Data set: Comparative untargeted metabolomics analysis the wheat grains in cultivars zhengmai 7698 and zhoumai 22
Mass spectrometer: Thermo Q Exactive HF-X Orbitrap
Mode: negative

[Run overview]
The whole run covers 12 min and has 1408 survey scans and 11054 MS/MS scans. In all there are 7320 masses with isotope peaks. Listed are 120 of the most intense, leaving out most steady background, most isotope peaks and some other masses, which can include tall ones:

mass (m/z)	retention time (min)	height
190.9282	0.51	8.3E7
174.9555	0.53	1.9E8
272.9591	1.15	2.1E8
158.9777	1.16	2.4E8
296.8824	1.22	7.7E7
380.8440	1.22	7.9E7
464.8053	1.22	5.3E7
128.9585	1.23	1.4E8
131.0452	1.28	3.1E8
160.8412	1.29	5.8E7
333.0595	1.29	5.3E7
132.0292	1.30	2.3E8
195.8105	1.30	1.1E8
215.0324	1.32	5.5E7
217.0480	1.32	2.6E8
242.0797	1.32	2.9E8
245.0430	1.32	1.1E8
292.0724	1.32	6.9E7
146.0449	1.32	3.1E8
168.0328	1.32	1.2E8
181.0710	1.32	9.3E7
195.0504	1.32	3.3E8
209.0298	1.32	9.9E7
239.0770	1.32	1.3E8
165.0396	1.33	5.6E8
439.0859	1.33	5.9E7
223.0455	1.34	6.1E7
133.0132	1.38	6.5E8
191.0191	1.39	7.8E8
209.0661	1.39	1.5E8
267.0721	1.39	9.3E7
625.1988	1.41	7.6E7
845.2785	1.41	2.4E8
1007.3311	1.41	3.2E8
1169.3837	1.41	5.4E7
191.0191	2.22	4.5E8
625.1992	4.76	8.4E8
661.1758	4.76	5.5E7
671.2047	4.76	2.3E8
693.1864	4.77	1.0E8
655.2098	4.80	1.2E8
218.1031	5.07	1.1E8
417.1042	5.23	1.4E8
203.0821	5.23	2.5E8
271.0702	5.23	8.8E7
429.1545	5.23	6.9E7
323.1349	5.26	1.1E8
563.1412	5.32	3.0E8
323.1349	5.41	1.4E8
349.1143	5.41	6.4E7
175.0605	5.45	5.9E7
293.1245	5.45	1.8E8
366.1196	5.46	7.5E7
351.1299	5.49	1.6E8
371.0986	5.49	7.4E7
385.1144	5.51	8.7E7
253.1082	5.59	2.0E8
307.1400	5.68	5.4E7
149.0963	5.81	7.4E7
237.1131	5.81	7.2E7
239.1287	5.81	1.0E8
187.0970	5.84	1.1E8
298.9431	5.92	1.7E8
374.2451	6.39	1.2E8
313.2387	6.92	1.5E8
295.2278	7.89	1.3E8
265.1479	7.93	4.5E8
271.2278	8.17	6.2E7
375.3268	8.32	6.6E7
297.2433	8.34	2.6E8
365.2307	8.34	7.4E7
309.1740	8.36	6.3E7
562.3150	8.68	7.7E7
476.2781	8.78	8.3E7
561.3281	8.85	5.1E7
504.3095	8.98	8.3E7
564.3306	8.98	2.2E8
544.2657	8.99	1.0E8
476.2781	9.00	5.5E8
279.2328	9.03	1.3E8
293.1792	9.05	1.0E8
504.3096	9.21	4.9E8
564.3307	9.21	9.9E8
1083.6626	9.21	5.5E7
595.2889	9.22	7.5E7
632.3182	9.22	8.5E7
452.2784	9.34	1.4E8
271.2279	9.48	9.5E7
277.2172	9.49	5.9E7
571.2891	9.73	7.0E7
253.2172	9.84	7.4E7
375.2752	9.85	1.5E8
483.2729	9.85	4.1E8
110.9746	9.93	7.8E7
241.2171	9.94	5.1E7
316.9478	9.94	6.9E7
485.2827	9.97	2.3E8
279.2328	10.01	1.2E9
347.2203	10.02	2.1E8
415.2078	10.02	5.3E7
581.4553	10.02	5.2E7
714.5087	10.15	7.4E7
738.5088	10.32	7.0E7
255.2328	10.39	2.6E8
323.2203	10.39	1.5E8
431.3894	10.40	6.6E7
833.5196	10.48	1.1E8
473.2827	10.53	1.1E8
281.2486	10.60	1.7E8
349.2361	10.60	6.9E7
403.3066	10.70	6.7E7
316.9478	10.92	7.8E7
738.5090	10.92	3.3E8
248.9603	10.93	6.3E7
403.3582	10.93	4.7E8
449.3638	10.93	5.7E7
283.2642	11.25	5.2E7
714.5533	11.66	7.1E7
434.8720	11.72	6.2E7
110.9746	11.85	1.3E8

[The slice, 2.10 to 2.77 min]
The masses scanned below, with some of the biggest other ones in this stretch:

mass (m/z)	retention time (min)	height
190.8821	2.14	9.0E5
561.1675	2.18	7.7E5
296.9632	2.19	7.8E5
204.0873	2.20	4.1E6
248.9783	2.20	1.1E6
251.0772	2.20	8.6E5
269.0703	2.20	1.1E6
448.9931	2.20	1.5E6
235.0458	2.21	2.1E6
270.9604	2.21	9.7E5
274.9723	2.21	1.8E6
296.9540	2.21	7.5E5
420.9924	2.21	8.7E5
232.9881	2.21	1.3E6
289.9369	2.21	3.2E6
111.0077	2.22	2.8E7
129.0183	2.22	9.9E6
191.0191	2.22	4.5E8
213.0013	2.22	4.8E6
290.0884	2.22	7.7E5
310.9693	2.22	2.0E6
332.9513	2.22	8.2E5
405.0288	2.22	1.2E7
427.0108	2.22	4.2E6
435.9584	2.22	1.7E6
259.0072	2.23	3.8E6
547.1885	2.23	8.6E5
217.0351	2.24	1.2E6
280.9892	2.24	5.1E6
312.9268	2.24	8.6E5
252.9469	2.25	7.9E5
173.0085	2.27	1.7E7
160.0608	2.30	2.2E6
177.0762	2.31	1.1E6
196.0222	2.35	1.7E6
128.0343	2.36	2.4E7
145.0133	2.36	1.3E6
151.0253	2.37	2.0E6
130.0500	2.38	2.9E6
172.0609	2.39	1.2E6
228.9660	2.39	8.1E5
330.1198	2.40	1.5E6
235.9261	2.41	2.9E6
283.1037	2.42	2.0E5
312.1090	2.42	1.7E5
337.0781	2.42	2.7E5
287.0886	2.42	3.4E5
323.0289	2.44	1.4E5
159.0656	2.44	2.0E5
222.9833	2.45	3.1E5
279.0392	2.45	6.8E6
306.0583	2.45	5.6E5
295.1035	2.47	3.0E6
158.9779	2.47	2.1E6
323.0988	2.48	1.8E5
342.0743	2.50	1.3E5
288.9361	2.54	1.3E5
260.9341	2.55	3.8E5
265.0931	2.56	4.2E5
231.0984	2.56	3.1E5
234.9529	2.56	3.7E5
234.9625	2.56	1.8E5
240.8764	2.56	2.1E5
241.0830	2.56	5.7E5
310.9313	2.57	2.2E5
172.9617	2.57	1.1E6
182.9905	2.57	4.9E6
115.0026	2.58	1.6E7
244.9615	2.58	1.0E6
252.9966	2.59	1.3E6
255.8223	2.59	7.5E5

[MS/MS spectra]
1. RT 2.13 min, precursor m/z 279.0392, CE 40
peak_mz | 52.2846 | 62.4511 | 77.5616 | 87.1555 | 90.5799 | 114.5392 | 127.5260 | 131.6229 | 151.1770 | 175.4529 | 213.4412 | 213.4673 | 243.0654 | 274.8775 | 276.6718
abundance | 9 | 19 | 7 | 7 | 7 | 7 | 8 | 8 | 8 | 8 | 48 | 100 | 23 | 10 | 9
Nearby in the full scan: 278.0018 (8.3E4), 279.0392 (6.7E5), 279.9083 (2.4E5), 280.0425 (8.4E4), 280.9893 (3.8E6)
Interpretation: Tentative composition C9H12ClN2O6-. Much of the strong signal is not assigned to this ion.

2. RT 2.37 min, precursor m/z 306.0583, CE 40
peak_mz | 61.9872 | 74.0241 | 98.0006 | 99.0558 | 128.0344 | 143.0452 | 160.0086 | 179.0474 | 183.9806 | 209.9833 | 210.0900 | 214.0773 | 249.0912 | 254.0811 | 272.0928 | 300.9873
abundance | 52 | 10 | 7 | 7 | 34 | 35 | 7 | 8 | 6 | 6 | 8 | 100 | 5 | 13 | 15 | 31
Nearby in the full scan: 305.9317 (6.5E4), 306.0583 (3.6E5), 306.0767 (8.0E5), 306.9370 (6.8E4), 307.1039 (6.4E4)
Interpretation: Unknown. The spectrum may be mixed.

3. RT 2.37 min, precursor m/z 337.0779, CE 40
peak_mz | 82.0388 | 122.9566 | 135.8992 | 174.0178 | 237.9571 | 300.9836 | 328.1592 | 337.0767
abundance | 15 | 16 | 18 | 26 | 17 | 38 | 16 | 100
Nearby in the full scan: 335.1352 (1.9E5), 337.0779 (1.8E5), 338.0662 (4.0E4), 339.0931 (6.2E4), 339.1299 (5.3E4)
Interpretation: Tentative composition C12H17O11-.

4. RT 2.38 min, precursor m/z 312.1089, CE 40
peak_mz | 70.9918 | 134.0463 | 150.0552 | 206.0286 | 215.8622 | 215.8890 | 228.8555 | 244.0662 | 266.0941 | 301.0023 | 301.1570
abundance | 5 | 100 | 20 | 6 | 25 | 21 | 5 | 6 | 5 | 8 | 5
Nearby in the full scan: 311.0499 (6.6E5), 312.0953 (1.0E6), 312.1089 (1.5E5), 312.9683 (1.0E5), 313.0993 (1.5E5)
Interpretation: Composition C14H18NO7-; not identified further. Another ion of the same compound would help confirm this. The spectrum may be mixed.

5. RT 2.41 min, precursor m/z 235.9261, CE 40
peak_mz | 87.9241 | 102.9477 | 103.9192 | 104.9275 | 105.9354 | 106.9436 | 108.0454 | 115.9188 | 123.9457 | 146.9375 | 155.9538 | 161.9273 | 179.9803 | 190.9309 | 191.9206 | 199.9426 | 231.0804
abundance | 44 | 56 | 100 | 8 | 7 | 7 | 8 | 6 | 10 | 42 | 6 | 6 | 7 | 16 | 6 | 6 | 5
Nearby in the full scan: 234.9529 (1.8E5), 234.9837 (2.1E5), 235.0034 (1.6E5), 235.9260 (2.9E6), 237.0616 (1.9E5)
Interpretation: Likely inorganic or metal-containing ion.

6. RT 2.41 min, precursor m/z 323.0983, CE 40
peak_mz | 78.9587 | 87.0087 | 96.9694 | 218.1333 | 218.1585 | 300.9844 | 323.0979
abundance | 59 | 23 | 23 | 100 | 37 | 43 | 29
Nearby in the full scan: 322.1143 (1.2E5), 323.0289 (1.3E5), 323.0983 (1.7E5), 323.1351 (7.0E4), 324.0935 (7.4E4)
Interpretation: Tentative composition C12H19O10-. A better scan would help confirm this. Much of the strong signal is not assigned to this ion. The spectrum may be mixed.

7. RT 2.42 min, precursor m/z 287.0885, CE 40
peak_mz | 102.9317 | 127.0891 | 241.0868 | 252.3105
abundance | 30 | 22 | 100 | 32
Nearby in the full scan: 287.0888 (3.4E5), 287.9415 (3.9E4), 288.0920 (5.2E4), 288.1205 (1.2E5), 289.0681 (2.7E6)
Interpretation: Tentative composition C11H15N2O7-.

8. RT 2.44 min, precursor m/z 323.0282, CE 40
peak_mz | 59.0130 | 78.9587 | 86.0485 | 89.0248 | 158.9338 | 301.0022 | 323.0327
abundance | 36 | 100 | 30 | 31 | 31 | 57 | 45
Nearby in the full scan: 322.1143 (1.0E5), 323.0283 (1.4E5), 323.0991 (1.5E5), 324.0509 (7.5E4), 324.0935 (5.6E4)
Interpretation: Tentatively Uridine monophosphate, O=c1nc(O)ccn1C1OC(COP(=O)(O)O)C(O)C1O or a related isomer (C9H13N2O9P, [M-H]-). A better scan would help confirm this. The spectrum may be mixed.
Assigned peaks: 59.0130: C2H3O2-; 78.9587: O3P-
Structure candidates for C9H13N2O9P [M-H]-, most likely first: Uridine monophosphate, O=c1nc(O)ccn1C1OC(COP(=O)(O)O)C(O)C1O (43%); pseudouridine 5'-phosphate, O=c1[nH]cc(C2OC(COP(=O)(O)O)C(O)C2O)c(=O)[nH]1 (9%); something else (48%)

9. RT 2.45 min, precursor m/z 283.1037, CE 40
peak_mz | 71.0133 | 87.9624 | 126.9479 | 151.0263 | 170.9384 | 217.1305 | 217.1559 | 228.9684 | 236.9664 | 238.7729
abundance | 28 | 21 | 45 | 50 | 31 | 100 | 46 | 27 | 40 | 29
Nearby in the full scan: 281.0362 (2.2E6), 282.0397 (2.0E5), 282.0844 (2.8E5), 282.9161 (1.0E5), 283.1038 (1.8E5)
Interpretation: Tentative composition C10H19O9-. Another ion of the same compound would help confirm this. Much of the strong signal is not assigned to this ion. The spectrum may be mixed.

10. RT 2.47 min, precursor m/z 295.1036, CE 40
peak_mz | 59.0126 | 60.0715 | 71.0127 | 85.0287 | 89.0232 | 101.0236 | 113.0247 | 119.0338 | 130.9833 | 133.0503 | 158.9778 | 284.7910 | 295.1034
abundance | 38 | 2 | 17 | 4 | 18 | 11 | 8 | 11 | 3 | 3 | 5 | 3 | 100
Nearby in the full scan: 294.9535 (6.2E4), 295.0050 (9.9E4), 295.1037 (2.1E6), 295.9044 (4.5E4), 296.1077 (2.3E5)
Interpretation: No annotation.

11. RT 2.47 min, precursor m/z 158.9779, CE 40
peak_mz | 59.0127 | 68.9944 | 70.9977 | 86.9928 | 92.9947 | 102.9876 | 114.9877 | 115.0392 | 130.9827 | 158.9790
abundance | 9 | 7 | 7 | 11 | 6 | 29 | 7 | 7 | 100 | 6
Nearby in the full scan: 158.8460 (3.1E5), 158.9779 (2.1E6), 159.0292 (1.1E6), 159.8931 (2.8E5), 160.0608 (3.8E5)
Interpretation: Probably not a sample metabolite as such: magnesium adduct ion, MgC3H3O6-. The spectrum may be mixed.

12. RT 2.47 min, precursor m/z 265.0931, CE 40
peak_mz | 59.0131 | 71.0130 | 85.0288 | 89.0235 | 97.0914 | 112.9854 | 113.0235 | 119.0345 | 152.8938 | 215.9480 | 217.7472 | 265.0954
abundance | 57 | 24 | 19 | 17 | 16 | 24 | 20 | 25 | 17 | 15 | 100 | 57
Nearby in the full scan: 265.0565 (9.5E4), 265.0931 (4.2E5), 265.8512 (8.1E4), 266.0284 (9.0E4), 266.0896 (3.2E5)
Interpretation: Neutral losses: C6H10O4 to 119.0345, C6H12O6 to 85.0288.

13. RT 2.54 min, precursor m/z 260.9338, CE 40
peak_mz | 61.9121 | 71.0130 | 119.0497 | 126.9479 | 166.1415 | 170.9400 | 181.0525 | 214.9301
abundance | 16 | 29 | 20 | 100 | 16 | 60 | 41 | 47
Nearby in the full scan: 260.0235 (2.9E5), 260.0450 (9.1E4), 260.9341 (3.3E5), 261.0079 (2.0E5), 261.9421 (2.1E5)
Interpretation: Likely inorganic or metal-containing ion. The spectrum may be mixed.

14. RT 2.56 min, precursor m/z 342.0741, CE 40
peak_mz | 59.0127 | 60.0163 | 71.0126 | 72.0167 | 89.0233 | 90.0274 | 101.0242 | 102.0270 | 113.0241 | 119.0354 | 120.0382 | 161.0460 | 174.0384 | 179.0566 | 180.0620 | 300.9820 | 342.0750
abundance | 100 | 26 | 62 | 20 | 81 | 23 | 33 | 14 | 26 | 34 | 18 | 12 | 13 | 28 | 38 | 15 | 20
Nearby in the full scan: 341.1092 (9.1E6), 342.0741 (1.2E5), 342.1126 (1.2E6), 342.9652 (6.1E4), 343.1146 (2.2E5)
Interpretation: Unknown. The spectrum may be mixed.

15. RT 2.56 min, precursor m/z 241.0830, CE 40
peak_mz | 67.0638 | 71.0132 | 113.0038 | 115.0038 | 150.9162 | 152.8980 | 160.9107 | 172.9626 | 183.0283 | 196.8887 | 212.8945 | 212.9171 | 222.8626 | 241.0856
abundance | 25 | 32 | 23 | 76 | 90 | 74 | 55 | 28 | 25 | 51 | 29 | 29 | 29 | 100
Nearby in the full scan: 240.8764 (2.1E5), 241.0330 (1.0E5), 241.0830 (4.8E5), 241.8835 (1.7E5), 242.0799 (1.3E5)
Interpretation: Likely inorganic or metal-containing ion. A better scan would help confirm this. The spectrum may be mixed.

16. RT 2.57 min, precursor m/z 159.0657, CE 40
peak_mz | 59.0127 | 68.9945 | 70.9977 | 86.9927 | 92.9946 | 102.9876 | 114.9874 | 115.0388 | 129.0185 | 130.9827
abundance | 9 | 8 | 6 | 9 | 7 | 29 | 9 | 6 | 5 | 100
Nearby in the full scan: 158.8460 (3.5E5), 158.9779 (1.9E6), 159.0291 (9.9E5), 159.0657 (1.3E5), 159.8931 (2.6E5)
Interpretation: No confident match or formula. The spectrum may be mixed.

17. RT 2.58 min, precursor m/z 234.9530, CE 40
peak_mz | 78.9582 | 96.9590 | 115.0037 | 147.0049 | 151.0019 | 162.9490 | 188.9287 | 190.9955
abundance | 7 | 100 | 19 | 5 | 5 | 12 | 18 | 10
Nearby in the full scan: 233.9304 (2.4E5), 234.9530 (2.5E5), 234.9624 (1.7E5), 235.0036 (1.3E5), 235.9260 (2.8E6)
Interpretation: Likely inorganic or metal-containing ion. The spectrum may be mixed.

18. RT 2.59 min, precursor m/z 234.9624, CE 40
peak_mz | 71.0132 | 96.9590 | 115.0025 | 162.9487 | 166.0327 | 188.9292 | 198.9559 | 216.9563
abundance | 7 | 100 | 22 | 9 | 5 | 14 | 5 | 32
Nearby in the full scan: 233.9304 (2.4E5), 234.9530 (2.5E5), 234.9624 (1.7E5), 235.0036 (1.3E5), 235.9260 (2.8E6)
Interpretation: Unknown. The spectrum may be mixed.

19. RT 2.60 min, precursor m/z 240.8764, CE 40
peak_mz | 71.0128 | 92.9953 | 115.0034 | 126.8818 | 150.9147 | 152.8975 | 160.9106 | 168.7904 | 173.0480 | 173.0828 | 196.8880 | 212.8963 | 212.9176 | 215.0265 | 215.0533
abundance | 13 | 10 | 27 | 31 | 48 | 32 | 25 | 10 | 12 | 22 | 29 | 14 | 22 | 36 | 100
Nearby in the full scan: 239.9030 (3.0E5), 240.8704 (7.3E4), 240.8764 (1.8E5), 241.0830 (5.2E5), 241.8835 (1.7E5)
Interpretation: Likely inorganic or metal-containing ion. The spectrum may be mixed.

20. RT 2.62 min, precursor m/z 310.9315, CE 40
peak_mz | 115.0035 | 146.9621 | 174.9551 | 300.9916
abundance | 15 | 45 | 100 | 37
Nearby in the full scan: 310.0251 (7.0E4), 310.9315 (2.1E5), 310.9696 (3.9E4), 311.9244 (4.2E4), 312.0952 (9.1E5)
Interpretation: Likely inorganic or metal-containing ion.

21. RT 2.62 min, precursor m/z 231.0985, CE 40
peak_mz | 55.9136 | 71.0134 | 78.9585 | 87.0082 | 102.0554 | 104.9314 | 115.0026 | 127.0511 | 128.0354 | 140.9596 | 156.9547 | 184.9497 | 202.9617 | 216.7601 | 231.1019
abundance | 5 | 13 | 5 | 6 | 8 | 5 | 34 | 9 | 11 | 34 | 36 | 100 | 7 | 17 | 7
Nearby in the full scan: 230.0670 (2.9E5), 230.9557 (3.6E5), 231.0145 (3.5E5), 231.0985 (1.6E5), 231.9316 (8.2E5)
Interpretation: Unassigned. The spectrum may be mixed.

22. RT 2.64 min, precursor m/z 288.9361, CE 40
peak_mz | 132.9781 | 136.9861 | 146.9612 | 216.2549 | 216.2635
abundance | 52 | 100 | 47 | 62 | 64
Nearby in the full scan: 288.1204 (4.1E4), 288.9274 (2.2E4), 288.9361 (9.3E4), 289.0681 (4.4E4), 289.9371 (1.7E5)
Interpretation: Likely inorganic or metal-containing ion.

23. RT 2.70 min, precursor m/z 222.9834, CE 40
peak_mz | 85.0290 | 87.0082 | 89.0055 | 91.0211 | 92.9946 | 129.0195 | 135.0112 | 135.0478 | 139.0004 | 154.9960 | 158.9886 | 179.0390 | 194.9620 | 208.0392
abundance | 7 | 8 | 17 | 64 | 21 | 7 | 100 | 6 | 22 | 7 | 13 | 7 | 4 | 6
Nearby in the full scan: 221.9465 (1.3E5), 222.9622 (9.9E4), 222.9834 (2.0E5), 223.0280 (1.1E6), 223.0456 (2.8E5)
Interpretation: Tentative formulas, best first: C7H8ClO4S-, score 0.09. The spectrum may be mixed.

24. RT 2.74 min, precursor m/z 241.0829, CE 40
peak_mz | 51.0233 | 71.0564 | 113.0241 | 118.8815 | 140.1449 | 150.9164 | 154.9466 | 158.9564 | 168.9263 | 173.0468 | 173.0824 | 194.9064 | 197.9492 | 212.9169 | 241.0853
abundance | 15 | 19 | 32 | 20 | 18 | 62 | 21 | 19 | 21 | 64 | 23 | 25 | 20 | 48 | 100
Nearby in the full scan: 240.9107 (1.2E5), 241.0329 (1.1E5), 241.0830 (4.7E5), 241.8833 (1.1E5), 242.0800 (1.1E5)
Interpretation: Likely inorganic or metal-containing ion. A better scan would help confirm this. The spectrum may be mixed.

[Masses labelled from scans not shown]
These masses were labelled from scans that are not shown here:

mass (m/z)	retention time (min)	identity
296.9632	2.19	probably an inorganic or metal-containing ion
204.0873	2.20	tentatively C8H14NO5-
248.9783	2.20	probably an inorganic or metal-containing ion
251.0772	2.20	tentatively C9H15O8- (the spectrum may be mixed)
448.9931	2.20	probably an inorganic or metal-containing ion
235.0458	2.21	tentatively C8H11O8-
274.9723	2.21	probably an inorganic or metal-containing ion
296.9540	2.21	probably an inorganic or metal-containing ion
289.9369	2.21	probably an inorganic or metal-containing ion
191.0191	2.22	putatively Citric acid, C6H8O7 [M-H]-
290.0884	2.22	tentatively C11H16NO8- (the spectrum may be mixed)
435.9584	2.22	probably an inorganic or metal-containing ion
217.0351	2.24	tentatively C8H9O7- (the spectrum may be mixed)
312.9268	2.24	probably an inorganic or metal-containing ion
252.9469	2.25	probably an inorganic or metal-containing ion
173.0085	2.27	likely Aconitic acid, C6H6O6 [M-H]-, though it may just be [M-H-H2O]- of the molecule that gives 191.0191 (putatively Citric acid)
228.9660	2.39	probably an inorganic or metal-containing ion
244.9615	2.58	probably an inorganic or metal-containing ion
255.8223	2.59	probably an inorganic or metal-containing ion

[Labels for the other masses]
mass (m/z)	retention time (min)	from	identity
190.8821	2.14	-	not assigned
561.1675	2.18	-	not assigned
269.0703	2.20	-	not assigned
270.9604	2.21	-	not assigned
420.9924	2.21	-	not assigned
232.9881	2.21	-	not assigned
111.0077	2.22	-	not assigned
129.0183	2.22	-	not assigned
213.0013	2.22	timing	probably [M+Na-2H]- of the molecule that gives 191.0191 (putatively Citric acid)
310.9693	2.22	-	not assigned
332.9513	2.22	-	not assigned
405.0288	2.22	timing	probably [2M+Na-2H]- of the molecule that gives 191.0191 (putatively Citric acid)
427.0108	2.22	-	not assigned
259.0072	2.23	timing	probably [M-H+HCOONa]- of the molecule that gives 191.0191 (putatively Citric acid)
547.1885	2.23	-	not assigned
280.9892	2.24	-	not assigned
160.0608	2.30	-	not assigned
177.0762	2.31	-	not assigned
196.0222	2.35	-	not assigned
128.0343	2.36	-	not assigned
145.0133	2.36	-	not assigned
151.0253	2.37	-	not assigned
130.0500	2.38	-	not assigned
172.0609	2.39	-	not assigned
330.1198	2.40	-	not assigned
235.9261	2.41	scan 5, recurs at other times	probably an inorganic or metal-containing ion (perhaps background, or a peak's tail)
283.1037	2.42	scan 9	tentatively C10H19O9- (the spectrum may be mixed)
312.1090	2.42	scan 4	probably C14H18NO7- (the spectrum may be mixed)
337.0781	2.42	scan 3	tentatively C12H17O11-
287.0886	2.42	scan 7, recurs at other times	tentatively C11H15N2O7- (perhaps background, or a peak's tail)
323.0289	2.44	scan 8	tentatively Uridine monophosphate or an isomer, C9H13N2O9P [M-H]- (the spectrum may be mixed)
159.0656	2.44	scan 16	not assigned
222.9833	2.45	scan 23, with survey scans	probably an isotope peak of 220.9877
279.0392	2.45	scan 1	tentatively C9H12ClN2O6- (the spectrum may be mixed)
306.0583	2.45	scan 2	not assigned
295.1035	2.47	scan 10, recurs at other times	not assigned (perhaps background, or a peak's tail)
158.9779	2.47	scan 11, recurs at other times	probably a magnesium adduct ion (perhaps background, or a peak's tail)
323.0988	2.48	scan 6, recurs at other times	tentatively C12H19O10- (the spectrum may be mixed) (perhaps background, or a peak's tail)
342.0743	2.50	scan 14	not assigned
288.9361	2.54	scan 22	probably an inorganic or metal-containing ion
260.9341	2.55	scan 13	probably an inorganic or metal-containing ion
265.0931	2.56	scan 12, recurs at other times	not assigned (perhaps background, or a peak's tail)
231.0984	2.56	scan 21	not assigned
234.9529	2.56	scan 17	probably an inorganic or metal-containing ion
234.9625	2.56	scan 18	not assigned
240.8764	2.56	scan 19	probably an inorganic or metal-containing ion
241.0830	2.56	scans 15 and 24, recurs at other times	probably an inorganic or metal-containing ion (perhaps background, or a peak's tail)
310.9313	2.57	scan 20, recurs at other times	probably an inorganic or metal-containing ion (perhaps background, or a peak's tail)
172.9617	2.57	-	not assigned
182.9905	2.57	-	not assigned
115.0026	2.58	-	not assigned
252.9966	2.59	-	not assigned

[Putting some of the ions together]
- At 2.22 min, 4 masses probably come from one molecule, putatively Citric acid (C6H8O7): 191.0191 [M-H]-, 213.0013 [M+Na-2H]-, 259.0072 [M-H+HCOONa]- and 405.0288 [2M+Na-2H]-.